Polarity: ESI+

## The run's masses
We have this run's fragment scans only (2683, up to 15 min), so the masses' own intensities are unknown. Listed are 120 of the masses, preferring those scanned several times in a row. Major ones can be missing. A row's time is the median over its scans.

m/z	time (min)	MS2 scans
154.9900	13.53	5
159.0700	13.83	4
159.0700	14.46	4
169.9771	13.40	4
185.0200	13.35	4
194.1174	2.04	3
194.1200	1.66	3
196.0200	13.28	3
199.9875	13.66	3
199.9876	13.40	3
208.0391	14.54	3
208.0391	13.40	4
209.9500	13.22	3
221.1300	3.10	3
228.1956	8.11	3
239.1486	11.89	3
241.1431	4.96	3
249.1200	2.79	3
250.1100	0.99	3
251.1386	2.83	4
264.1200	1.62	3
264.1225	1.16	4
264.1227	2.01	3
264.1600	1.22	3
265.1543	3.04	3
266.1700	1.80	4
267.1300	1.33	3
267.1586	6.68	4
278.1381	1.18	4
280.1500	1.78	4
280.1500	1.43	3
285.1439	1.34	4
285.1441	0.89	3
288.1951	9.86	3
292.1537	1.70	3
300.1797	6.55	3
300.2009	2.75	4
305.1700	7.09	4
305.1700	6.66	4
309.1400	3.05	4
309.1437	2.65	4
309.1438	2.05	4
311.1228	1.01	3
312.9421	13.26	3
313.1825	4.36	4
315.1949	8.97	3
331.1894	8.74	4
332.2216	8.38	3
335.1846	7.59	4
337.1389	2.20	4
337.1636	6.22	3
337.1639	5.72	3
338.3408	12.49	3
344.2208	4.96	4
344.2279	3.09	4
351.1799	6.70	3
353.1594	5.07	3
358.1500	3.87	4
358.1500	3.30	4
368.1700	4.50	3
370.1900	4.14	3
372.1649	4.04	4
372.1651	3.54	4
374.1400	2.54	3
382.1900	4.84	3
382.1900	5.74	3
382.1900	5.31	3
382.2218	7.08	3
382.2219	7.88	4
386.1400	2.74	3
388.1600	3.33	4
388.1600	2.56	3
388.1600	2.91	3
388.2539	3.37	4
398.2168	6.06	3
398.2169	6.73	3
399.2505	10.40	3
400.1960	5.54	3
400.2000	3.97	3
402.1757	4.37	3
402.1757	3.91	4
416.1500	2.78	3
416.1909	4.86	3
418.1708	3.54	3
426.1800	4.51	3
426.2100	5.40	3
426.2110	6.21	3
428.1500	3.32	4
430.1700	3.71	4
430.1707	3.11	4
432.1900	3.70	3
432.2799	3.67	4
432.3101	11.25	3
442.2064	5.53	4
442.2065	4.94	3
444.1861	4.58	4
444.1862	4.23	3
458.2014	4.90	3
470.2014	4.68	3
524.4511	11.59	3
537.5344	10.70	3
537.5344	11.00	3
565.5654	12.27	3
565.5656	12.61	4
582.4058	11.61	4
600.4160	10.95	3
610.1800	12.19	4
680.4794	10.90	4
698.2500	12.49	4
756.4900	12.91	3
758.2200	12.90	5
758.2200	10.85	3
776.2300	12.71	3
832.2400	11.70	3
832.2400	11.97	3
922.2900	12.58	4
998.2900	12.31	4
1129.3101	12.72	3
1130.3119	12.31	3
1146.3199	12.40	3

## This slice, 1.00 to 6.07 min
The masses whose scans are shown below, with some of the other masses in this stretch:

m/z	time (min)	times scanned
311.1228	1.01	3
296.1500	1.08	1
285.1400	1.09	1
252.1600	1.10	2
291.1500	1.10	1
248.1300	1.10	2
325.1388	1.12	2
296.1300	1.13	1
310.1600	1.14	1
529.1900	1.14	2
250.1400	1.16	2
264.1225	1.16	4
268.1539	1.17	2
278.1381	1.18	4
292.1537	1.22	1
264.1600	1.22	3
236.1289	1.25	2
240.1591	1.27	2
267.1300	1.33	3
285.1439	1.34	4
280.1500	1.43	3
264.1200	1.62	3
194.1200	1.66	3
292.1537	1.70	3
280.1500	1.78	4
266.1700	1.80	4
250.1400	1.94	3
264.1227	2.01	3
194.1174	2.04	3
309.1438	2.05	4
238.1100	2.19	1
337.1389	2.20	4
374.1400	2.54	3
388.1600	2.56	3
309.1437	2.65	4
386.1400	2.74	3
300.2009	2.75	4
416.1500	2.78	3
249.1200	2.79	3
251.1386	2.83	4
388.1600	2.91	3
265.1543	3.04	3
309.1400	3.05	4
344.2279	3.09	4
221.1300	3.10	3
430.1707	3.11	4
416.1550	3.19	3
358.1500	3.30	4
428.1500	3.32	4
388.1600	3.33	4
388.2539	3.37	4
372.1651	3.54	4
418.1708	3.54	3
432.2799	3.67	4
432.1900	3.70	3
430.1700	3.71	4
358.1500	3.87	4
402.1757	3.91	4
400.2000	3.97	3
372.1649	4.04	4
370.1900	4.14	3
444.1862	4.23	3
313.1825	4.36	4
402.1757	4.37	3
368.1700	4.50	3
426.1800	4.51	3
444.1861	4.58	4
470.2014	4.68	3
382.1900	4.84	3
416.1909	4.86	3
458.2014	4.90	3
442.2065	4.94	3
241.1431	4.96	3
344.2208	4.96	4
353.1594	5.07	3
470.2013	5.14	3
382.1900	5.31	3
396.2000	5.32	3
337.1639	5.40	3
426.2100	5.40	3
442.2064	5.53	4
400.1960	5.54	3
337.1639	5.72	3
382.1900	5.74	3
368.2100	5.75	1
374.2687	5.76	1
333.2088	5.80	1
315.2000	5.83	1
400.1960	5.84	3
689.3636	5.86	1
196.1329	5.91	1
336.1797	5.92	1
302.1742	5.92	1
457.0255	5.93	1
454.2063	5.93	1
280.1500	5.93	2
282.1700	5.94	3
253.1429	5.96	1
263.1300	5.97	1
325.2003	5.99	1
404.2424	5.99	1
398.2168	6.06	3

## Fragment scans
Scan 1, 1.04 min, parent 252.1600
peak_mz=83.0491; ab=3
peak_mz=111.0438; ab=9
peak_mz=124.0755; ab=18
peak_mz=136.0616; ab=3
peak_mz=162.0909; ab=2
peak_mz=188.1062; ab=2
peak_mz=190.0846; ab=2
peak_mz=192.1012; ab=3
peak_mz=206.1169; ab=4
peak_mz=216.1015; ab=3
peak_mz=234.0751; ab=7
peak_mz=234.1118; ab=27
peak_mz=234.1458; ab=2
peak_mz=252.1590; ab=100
Best ion formula, uncertain: C14H22NO3+.

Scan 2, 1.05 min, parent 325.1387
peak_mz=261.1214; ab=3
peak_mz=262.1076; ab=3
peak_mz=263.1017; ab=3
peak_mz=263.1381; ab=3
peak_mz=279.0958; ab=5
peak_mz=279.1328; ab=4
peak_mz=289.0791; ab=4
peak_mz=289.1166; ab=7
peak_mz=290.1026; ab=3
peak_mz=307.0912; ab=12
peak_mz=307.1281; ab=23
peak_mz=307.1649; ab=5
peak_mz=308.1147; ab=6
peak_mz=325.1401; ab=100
Likely formula C15H20N2O6 ([M+H]+, ion C15H21N2O6+).
Annotated peaks:
325.1401: precursor
307.1281: C15H19N2O5+ (H2O lost)
290.1026: C15H16NO5+ (H2O + NH3 lost)
289.1166: C15H17N2O4+ (2 H2O lost)
279.1328: C14H19N2O4+ (CH2O2 lost)
279.0958: C13H15N2O5+ (C2H6O lost)
263.1381: C14H19N2O3+ (CH2O3 lost)
263.1017: C13H15N2O4+ (C2H6O2 lost)
262.1076: C14H16NO4+ (CH5NO2 lost)

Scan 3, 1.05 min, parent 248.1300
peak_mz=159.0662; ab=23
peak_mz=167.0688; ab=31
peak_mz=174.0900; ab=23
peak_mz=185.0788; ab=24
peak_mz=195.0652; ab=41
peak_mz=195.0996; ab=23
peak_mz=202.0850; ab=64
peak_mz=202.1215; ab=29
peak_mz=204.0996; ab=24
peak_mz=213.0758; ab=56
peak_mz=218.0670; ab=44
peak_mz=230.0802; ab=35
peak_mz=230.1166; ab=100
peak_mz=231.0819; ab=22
Probably not a sample metabolite as such: calcium adduct ion, CaC11H23NONa+.

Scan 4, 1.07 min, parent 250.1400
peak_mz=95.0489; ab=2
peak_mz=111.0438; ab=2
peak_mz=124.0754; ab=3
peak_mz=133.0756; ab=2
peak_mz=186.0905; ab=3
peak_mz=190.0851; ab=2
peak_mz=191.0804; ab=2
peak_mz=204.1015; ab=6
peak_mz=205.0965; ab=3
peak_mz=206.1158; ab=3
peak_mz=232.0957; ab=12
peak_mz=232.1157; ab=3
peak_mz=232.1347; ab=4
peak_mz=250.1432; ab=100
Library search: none. No formula scored well. Fragments with one fitting formula: 124.0754 C7H10NO+, 111.0438 C6H7O2+, 95.0489 C6H7O+.

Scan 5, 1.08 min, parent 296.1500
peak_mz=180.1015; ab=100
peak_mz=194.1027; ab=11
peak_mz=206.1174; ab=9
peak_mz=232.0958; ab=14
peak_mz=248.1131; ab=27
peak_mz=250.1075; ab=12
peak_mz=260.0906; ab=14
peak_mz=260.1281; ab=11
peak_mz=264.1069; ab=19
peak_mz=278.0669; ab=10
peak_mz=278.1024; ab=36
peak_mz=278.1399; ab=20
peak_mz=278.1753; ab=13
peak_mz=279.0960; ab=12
Best ion formula, uncertain: C15H22NO5+.
Annotated peaks:
260.1281: C15H18NO3+ (2 H2O lost)
250.1075: C13H16NO4+ (C2H6O lost)
232.0958: C13H14NO3+
206.1174: C12H16NO2+ (C3H6O3 lost)
194.1027: C7H16NO5+
180.1015: C10H14NO2+

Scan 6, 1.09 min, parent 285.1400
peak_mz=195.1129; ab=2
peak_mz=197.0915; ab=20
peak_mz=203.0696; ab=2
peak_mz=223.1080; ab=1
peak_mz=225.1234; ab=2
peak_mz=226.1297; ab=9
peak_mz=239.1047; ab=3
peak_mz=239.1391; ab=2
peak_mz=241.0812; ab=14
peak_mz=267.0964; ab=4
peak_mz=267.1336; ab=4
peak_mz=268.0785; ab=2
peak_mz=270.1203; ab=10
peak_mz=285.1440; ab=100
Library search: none. No formula scored well.

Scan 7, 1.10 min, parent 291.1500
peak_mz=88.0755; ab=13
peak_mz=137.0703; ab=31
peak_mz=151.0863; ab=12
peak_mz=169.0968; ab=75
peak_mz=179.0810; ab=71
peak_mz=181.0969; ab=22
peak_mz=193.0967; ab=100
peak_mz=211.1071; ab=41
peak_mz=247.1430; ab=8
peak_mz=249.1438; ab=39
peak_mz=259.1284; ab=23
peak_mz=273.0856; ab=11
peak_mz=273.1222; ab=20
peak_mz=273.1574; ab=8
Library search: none. No formula scored well. Fragments with one fitting formula: 169.0968 C8H13N2O2+, 88.0755 C4H10NO+.

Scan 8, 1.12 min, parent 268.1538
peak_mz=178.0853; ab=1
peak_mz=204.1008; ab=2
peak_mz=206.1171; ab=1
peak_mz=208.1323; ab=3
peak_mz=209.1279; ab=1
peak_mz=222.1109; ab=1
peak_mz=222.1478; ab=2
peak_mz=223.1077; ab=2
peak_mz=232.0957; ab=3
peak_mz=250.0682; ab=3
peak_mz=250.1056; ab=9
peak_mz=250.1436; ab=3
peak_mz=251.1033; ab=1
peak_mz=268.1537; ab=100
Composition C14H22NO4+; not identified further.

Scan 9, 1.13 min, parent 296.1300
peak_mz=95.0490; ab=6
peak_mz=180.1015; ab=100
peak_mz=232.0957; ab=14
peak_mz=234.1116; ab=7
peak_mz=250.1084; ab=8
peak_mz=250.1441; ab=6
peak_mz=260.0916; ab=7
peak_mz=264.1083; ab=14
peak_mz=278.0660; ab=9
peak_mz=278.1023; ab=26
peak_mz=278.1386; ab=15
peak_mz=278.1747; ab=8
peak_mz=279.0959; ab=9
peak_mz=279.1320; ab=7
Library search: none. Ranked ion formulas (unconfirmed): C15H22NO3S+, score 0.12. Fragments with one fitting formula: 95.0490 C6H7O+.

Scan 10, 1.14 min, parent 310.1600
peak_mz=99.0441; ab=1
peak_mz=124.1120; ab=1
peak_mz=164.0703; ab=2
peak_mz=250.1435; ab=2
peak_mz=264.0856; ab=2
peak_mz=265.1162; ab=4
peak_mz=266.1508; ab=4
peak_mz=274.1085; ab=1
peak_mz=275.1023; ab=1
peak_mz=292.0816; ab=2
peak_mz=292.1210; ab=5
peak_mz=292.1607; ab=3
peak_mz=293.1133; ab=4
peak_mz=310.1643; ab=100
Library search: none. No formula scored well. Fragments with one fitting formula: 124.1120 C8H14N+, 99.0441 C5H7O2+.

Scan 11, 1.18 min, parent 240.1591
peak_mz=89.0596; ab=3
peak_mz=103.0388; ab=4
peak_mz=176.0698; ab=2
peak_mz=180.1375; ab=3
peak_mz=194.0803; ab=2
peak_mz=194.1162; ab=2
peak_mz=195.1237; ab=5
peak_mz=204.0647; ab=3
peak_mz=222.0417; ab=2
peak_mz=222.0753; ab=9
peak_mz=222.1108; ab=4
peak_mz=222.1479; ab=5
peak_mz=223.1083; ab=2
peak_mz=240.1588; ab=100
Composition C13H22NO3+; not identified further. A better scan would help confirm this.

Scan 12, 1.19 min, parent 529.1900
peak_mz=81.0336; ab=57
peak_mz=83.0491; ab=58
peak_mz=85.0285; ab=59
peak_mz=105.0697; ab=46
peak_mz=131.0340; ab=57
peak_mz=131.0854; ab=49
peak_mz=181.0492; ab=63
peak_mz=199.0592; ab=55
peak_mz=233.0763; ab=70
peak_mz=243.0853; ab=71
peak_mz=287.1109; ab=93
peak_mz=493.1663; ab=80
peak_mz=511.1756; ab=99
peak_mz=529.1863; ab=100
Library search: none. Ranked ion formulas (unconfirmed): C22H34NaO13+, score 0.36. Fragments with one fitting formula: 131.0854 C10H11+, 105.0697 C8H9+, 85.0285 C4H5O2+, 83.0491 C5H7O+, 81.0336 C5H5O+.

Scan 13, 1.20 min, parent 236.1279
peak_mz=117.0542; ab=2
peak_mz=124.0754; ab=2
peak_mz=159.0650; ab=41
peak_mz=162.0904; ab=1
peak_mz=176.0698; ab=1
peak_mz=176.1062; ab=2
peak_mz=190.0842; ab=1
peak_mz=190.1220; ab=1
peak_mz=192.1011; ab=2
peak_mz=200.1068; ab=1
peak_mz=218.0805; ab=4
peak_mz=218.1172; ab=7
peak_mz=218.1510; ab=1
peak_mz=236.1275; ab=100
Best ion formula, uncertain: C13H18NO3+.

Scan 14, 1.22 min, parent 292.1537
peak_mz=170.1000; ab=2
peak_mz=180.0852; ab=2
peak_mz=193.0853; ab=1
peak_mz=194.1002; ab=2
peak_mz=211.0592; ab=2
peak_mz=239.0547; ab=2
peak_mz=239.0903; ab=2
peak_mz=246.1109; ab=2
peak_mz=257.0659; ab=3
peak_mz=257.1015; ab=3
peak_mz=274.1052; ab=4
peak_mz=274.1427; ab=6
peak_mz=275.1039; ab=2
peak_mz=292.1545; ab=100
Composition C16H22NO4+; not identified further.

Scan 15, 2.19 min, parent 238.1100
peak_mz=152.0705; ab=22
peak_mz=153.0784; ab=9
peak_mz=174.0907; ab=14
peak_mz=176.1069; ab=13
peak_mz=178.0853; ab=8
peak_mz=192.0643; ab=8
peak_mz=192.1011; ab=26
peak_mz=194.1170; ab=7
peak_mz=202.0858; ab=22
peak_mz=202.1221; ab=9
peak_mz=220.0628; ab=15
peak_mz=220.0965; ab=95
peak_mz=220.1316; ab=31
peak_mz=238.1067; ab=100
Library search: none. No formula scored well.

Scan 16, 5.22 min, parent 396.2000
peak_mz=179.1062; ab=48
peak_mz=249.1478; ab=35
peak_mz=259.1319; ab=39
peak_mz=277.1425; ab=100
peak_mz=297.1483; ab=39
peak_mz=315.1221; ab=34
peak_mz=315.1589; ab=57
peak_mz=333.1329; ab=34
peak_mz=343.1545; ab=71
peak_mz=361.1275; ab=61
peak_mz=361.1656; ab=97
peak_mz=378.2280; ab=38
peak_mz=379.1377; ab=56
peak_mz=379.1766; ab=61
Likely formula C20H26O7 ([M+NH4]+, ion C20H30NO7+). A better scan would help confirm this.
Annotated peaks:
343.1545: C20H23O5+ (2 H2O + NH3 lost)
333.1329: C18H21O6+
315.1589: C19H23O4+
315.1221: C18H19O5+
297.1483: C19H21O3+
277.1425: C16H21O4+
259.1319: C16H19O3+
249.1478: C15H21O3+
179.1062: C11H15O2+

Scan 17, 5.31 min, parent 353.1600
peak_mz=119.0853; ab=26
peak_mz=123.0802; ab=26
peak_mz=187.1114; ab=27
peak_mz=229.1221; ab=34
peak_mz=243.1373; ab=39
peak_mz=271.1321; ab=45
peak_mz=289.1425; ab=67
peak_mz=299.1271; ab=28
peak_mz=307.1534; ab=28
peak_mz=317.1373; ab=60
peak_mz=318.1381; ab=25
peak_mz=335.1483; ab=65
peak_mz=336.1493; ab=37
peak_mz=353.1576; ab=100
Likely formula C18H24O7 ([M+H]+, ion C18H25O7+).
Annotated peaks:
353.1576: precursor
335.1483: C18H23O6+ (H2O lost)
317.1373: C18H21O5+ (2 H2O lost)
307.1534: C17H23O5+ (CH2O2 lost)
299.1271: C18H19O4+ (3 H2O lost)
289.1425: C17H21O4+ (CH2O2 + H2O lost)
271.1321: C17H19O3+
243.1373: C16H19O2+
229.1221: C15H17O2+
187.1114: C13H15O+
123.0802: C8H11O+
119.0853: C9H11+

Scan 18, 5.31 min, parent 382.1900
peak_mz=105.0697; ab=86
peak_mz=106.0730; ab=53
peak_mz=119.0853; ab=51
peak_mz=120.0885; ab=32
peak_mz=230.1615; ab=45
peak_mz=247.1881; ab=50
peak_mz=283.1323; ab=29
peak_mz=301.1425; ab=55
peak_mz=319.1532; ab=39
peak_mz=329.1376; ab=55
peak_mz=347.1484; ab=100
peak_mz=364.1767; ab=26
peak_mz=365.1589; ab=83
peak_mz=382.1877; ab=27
Reads as metal adduct ion.

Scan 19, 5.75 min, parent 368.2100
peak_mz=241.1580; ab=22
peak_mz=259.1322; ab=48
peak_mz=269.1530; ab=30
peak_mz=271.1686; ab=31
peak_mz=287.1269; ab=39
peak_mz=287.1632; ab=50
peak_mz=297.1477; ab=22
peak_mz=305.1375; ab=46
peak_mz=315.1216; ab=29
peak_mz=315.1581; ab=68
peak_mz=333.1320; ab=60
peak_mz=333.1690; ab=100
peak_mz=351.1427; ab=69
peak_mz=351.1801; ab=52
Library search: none. No formula scored well.

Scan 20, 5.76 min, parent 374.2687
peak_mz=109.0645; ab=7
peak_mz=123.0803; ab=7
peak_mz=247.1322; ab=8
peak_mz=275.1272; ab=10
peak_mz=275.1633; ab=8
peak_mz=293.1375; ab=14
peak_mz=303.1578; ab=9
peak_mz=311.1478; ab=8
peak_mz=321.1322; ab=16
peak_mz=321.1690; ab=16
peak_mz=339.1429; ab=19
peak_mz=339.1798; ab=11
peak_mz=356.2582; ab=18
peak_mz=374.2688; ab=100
Likely formula C23H35NO3 ([M+H]+, ion C23H36NO3+).
Annotated peaks:
374.2688: precursor
356.2582: C23H34NO2+ (H2O lost)
275.1633: C17H23O3+ (C6H13N lost)
247.1322: C15H19O3+
123.0803: C8H11O+
109.0645: C7H9O+

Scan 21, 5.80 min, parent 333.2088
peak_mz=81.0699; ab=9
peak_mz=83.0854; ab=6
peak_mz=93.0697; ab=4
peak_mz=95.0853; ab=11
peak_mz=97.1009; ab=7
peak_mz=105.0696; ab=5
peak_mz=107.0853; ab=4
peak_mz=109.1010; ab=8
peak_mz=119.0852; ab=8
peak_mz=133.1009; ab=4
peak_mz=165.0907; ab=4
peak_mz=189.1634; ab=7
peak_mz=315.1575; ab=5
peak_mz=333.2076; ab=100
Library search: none. Ranked ion formulas (unconfirmed): C17H33O4S+, score 0.42; C20H30ClN2+, score 0.11. Fragments with one fitting formula: 119.0852 C9H11+, 109.1010 C8H13+, 107.0853 C8H11+, 105.0696 C8H9+, 97.1009 C7H13+, 95.0853 C7H11+, 93.0697 C7H9+, 83.0854 C6H11+, 81.0699 C6H9+.

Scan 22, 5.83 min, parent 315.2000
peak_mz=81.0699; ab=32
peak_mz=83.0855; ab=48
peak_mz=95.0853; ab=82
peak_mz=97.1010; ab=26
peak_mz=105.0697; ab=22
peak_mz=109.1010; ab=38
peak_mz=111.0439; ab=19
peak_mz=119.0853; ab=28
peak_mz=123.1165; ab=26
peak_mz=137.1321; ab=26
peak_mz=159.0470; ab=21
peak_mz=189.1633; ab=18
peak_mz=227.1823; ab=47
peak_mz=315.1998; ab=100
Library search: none. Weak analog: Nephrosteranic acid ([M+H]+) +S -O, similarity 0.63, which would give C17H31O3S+. No formula scored well. Fragments with one fitting formula: 137.1321 C10H17+, 123.1165 C9H15+, 111.0439 C6H7O2+, 109.1010 C8H13+, 105.0697 C8H9+, 97.1010 C7H13+, 95.0853 C7H11+, 83.0855 C6H11+, 81.0699 C6H9+.

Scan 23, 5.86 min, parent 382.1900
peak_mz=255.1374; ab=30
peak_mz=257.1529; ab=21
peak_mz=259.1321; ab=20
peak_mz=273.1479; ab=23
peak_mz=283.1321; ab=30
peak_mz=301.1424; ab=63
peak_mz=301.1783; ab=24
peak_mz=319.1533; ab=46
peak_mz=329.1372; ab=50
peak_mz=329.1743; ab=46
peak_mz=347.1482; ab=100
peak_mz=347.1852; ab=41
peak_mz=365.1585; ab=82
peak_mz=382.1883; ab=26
Reads as metal adduct ion.

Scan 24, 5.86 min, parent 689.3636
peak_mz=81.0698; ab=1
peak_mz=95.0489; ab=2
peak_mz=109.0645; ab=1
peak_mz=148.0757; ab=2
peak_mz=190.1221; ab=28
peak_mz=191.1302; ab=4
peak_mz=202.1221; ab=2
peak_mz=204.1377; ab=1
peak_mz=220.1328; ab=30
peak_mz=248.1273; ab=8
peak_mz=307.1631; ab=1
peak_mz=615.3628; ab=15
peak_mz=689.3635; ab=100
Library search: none. Ranked ion formulas (unconfirmed): C36H53N2O11+, score 0.23. Neutral losses: C2H2O3 to 615.3628. Fragments with one fitting formula: 95.0489 C6H7O+.

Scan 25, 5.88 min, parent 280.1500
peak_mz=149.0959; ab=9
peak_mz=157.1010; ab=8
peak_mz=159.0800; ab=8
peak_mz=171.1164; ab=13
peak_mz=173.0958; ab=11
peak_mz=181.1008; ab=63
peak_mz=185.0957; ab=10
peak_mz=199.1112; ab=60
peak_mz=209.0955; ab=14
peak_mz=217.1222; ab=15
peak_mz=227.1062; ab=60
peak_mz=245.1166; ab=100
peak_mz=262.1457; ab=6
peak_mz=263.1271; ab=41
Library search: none. No formula scored well.

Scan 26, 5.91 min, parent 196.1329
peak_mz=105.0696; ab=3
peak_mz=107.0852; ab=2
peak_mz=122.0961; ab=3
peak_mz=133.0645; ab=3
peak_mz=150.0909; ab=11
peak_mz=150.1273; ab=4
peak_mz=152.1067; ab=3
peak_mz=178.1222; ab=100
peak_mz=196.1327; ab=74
Composition C11H18NO2+; not identified further.
Annotated peaks:
196.1327: precursor
178.1222: C11H16NO+ (H2O lost)
150.1273: C10H16N+ (CH2O2 lost)
150.0909: C9H12NO+ (C2H6O lost)

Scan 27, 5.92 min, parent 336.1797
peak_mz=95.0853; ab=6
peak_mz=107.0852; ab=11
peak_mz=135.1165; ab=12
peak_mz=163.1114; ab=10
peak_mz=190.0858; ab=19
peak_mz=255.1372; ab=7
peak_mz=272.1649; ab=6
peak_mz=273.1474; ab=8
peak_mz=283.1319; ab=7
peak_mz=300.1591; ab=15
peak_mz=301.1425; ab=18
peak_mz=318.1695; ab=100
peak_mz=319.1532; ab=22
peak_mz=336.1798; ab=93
Composition C18H26NO5+; not identified further.
Annotated peaks:
336.1798: precursor
319.1532: C18H23O5+ (NH3 lost)
318.1695: C18H24NO4+ (H2O lost)
301.1425: C18H21O4+ (H2O + NH3 lost)
300.1591: C18H22NO3+ (2 H2O lost)
283.1319: C18H19O3+ (2 H2O + NH3 lost)
273.1474: C17H21O3+ (CH5NO2 lost)
272.1649: C17H22NO2+ (CH2O2 + H2O lost)
255.1372: C17H19O2+
190.0858: C11H12NO2+
163.1114: C11H15O+
135.1165: C10H15+
107.0852: C8H11+
95.0853: C7H11+

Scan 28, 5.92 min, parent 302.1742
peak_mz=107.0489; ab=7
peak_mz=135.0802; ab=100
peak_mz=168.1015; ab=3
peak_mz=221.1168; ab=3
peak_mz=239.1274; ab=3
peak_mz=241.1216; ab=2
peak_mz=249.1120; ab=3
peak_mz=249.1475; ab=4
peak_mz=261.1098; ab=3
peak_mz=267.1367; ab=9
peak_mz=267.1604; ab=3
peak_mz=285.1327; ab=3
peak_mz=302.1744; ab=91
Composition C18H24NO3+; not identified further. Class: Benzene and substituted derivatives.
Annotated peaks:
302.1744: precursor
267.1367: C18H19O2+ (H2O + NH3 lost)
249.1475: C15H21O3+ (C3H3N lost)
135.0802: C9H11O+
107.0489: C7H7O+

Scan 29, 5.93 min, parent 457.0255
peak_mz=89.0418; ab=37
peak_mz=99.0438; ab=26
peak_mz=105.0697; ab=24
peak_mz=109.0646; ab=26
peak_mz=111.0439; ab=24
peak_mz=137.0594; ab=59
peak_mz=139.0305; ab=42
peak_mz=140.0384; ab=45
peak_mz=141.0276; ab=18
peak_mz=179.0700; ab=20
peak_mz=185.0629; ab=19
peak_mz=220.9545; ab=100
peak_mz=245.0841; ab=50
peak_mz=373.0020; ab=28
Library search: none. No formula scored well. Fragments with one fitting formula: 111.0439 C6H7O2+, 109.0646 C7H9O+, 105.0697 C8H9+, 99.0438 C5H7O2+.

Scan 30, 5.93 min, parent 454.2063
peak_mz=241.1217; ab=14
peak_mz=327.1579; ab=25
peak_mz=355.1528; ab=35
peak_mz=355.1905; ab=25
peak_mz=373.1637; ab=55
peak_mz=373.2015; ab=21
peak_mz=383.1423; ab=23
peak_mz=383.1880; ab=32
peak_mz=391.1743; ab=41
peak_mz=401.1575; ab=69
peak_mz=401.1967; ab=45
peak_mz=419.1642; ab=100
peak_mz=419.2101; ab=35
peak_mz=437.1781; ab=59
Likely formula C22H28O9 ([M+NH4]+, ion C22H32NO9+).
Annotated peaks:
437.1781: C22H29O9+ (NH3 lost)
401.1575: C22H25O7+ (2 H2O + NH3 lost)
391.1743: C21H27O7+ (CH5NO2 lost)
373.1637: C21H25O6+
355.1528: C21H23O5+
327.1579: C20H23O4+
241.1217: C16H17O2+

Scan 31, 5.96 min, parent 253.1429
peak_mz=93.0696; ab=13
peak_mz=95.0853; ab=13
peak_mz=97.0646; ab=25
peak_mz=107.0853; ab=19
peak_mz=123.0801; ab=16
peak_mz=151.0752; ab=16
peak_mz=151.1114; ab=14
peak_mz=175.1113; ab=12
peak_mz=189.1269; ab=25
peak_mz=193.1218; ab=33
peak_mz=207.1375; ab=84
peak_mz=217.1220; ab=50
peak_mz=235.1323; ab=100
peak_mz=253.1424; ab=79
Likely formula C14H20O4 ([M+H]+, ion C14H21O4+).
Annotated peaks:
253.1424: precursor
235.1323: C14H19O3+ (H2O lost)
217.1220: C14H17O2+ (2 H2O lost)
207.1375: C13H19O2+ (CH2O2 lost)
193.1218: C12H17O2+ (C2H4O2 lost)
189.1269: C13H17O+ (CH2O2 + H2O lost)
175.1113: C12H15O+ (C2H6O3 lost)
151.1114: C10H15O+
151.0752: C9H11O2+
123.0801: C8H11O+
107.0853: C8H11+
97.0646: C6H9O+
95.0853: C7H11+
93.0696: C7H9+

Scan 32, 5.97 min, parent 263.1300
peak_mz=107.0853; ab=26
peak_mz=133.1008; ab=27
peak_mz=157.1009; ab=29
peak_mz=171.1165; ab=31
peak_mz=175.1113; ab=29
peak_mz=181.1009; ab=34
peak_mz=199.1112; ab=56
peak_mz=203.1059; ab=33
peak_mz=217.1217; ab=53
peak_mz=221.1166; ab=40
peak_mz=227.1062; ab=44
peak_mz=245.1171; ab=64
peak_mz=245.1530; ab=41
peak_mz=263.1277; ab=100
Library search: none. No formula scored well. Fragments with one fitting formula: 171.1165 C13H15+, 157.1009 C12H13+, 107.0853 C8H11+.

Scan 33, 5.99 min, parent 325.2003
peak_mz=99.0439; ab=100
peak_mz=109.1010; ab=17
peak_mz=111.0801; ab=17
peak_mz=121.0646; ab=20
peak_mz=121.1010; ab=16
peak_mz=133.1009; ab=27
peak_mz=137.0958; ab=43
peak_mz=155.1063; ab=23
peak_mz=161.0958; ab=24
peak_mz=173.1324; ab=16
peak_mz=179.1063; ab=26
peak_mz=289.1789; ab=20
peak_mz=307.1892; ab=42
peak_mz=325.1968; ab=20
Composition C18H29O5+; not identified further.
Annotated peaks:
325.1968: precursor
307.1892: C18H27O4+ (H2O lost)
289.1789: C18H25O3+ (2 H2O lost)
179.1063: C11H15O2+
173.1324: C13H17+
161.0958: C11H13O+
155.1063: C9H15O2+
137.0958: C9H13O+
121.0646: C8H9O+
111.0801: C7H11O+
109.1010: C8H13+
99.0439: C5H7O2+

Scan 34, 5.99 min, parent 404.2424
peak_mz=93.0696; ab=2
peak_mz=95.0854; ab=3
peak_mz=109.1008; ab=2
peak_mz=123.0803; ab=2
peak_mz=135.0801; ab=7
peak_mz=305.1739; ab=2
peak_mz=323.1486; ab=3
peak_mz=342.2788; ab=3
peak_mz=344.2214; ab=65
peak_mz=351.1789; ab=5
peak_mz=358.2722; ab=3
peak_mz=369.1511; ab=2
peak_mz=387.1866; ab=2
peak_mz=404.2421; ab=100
Likely formula C23H33NO5 ([M+H]+, ion C23H34NO5+).
Annotated peaks:
404.2421: precursor
344.2214: C21H30NO3+ (C2H4O2 lost)
135.0801: C9H11O+
95.0854: C7H11+

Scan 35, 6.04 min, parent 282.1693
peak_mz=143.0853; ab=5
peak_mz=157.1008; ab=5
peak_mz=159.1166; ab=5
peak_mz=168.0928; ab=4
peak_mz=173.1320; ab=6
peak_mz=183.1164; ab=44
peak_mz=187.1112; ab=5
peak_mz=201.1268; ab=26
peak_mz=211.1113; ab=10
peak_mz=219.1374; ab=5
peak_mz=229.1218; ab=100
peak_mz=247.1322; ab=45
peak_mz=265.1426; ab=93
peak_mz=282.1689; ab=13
Likely formula C15H20O4 ([M+NH4]+, ion C15H24NO4+). Class: Prenol lipids.
Annotated peaks:
282.1689: precursor
265.1426: C15H21O4+ (NH3 lost)
247.1322: C15H19O3+ (H2O + NH3 lost)
229.1218: C15H17O2+ (2 H2O + NH3 lost)
219.1374: C14H19O2+ (CH5NO2 lost)
211.1113: C15H15O+
201.1268: C14H17O+
187.1112: C13H15O+
183.1164: C14H15+
173.1320: C13H17+
159.1166: C12H15+
157.1008: C12H13+
143.0853: C11H11+

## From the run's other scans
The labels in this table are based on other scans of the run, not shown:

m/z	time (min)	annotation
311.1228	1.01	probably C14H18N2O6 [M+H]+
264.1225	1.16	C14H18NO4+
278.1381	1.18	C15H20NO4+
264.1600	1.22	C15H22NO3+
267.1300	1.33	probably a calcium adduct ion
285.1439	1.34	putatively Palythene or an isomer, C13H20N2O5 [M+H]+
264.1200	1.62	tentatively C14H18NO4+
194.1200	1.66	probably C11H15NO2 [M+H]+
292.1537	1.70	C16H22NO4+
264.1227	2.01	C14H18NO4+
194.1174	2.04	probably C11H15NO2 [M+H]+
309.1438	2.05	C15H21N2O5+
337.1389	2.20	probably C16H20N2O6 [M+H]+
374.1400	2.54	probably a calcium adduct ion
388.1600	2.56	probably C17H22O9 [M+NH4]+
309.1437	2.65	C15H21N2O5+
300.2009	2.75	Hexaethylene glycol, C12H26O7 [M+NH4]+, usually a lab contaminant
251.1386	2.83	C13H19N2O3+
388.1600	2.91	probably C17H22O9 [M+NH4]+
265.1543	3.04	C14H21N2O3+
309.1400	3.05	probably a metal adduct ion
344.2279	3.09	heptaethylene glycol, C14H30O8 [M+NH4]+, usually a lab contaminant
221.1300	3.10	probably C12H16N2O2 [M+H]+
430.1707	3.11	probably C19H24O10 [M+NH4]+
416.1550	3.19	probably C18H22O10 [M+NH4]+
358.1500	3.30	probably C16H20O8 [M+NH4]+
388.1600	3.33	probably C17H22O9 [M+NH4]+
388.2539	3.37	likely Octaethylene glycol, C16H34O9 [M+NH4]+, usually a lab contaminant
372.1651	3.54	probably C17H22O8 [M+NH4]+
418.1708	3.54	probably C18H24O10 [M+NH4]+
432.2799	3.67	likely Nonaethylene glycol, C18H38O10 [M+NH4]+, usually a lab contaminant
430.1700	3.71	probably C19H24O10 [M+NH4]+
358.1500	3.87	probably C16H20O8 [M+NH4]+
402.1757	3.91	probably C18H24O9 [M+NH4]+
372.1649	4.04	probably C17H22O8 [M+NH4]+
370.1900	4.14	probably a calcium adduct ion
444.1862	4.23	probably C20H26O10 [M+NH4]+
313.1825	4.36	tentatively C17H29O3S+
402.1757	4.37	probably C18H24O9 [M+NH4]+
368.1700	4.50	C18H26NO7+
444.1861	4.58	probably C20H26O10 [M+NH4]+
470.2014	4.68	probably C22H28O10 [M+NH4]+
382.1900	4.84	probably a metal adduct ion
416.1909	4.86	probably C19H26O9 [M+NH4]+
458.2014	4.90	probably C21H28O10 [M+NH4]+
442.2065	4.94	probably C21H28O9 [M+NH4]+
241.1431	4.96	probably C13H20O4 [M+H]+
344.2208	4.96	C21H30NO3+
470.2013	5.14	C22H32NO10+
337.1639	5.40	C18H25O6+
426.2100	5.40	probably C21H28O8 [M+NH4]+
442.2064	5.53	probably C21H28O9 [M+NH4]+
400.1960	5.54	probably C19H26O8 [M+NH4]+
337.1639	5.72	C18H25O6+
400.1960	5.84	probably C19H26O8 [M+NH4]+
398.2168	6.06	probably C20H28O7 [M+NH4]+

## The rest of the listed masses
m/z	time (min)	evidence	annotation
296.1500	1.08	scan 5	tentatively C15H22NO5+
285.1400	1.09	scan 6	unassigned
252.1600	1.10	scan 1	tentatively C14H22NO3+
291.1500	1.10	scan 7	unassigned
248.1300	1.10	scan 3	probably a calcium adduct ion
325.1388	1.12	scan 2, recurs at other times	probably C15H20N2O6 [M+H]+ (perhaps background, or a peak's tail)
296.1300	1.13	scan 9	unassigned
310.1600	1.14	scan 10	unassigned
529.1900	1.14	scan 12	unassigned
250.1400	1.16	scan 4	unassigned
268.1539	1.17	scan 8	probably C14H22NO4+
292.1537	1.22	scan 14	probably C16H22NO4+
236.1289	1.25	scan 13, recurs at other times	tentatively C13H18NO3+ (perhaps background, or a peak's tail)
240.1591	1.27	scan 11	probably C13H22NO3+
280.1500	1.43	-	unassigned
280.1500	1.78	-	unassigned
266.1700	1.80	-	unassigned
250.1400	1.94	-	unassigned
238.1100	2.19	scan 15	unassigned
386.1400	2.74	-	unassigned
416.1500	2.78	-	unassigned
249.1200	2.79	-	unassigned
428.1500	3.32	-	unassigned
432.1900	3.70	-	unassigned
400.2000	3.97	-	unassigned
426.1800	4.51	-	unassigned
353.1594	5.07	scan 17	probably C18H24O7 [M+H]+
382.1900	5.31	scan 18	probably a metal adduct ion
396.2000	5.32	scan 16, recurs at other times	probably C20H26O7 [M+NH4]+ (perhaps background, or a peak's tail)
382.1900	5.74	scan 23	probably a metal adduct ion
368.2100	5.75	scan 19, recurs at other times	unassigned (perhaps background, or a peak's tail)
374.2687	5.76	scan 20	probably C23H35NO3 [M+H]+
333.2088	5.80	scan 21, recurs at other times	unassigned (perhaps background, or a peak's tail)
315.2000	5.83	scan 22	unassigned
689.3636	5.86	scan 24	unassigned
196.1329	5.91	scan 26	C11H18NO2+
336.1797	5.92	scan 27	C18H26NO5+
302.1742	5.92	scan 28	C18H24NO3+
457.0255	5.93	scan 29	unassigned
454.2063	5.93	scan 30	probably C22H28O9 [M+NH4]+
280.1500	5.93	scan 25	unassigned
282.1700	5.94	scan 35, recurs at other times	probably C15H20O4 [M+NH4]+ (perhaps background, or a peak's tail)
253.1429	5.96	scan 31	probably C14H20O4 [M+H]+
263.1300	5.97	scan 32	unassigned
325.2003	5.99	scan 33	C18H29O5+
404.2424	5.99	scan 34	probably C23H33NO5 [M+H]+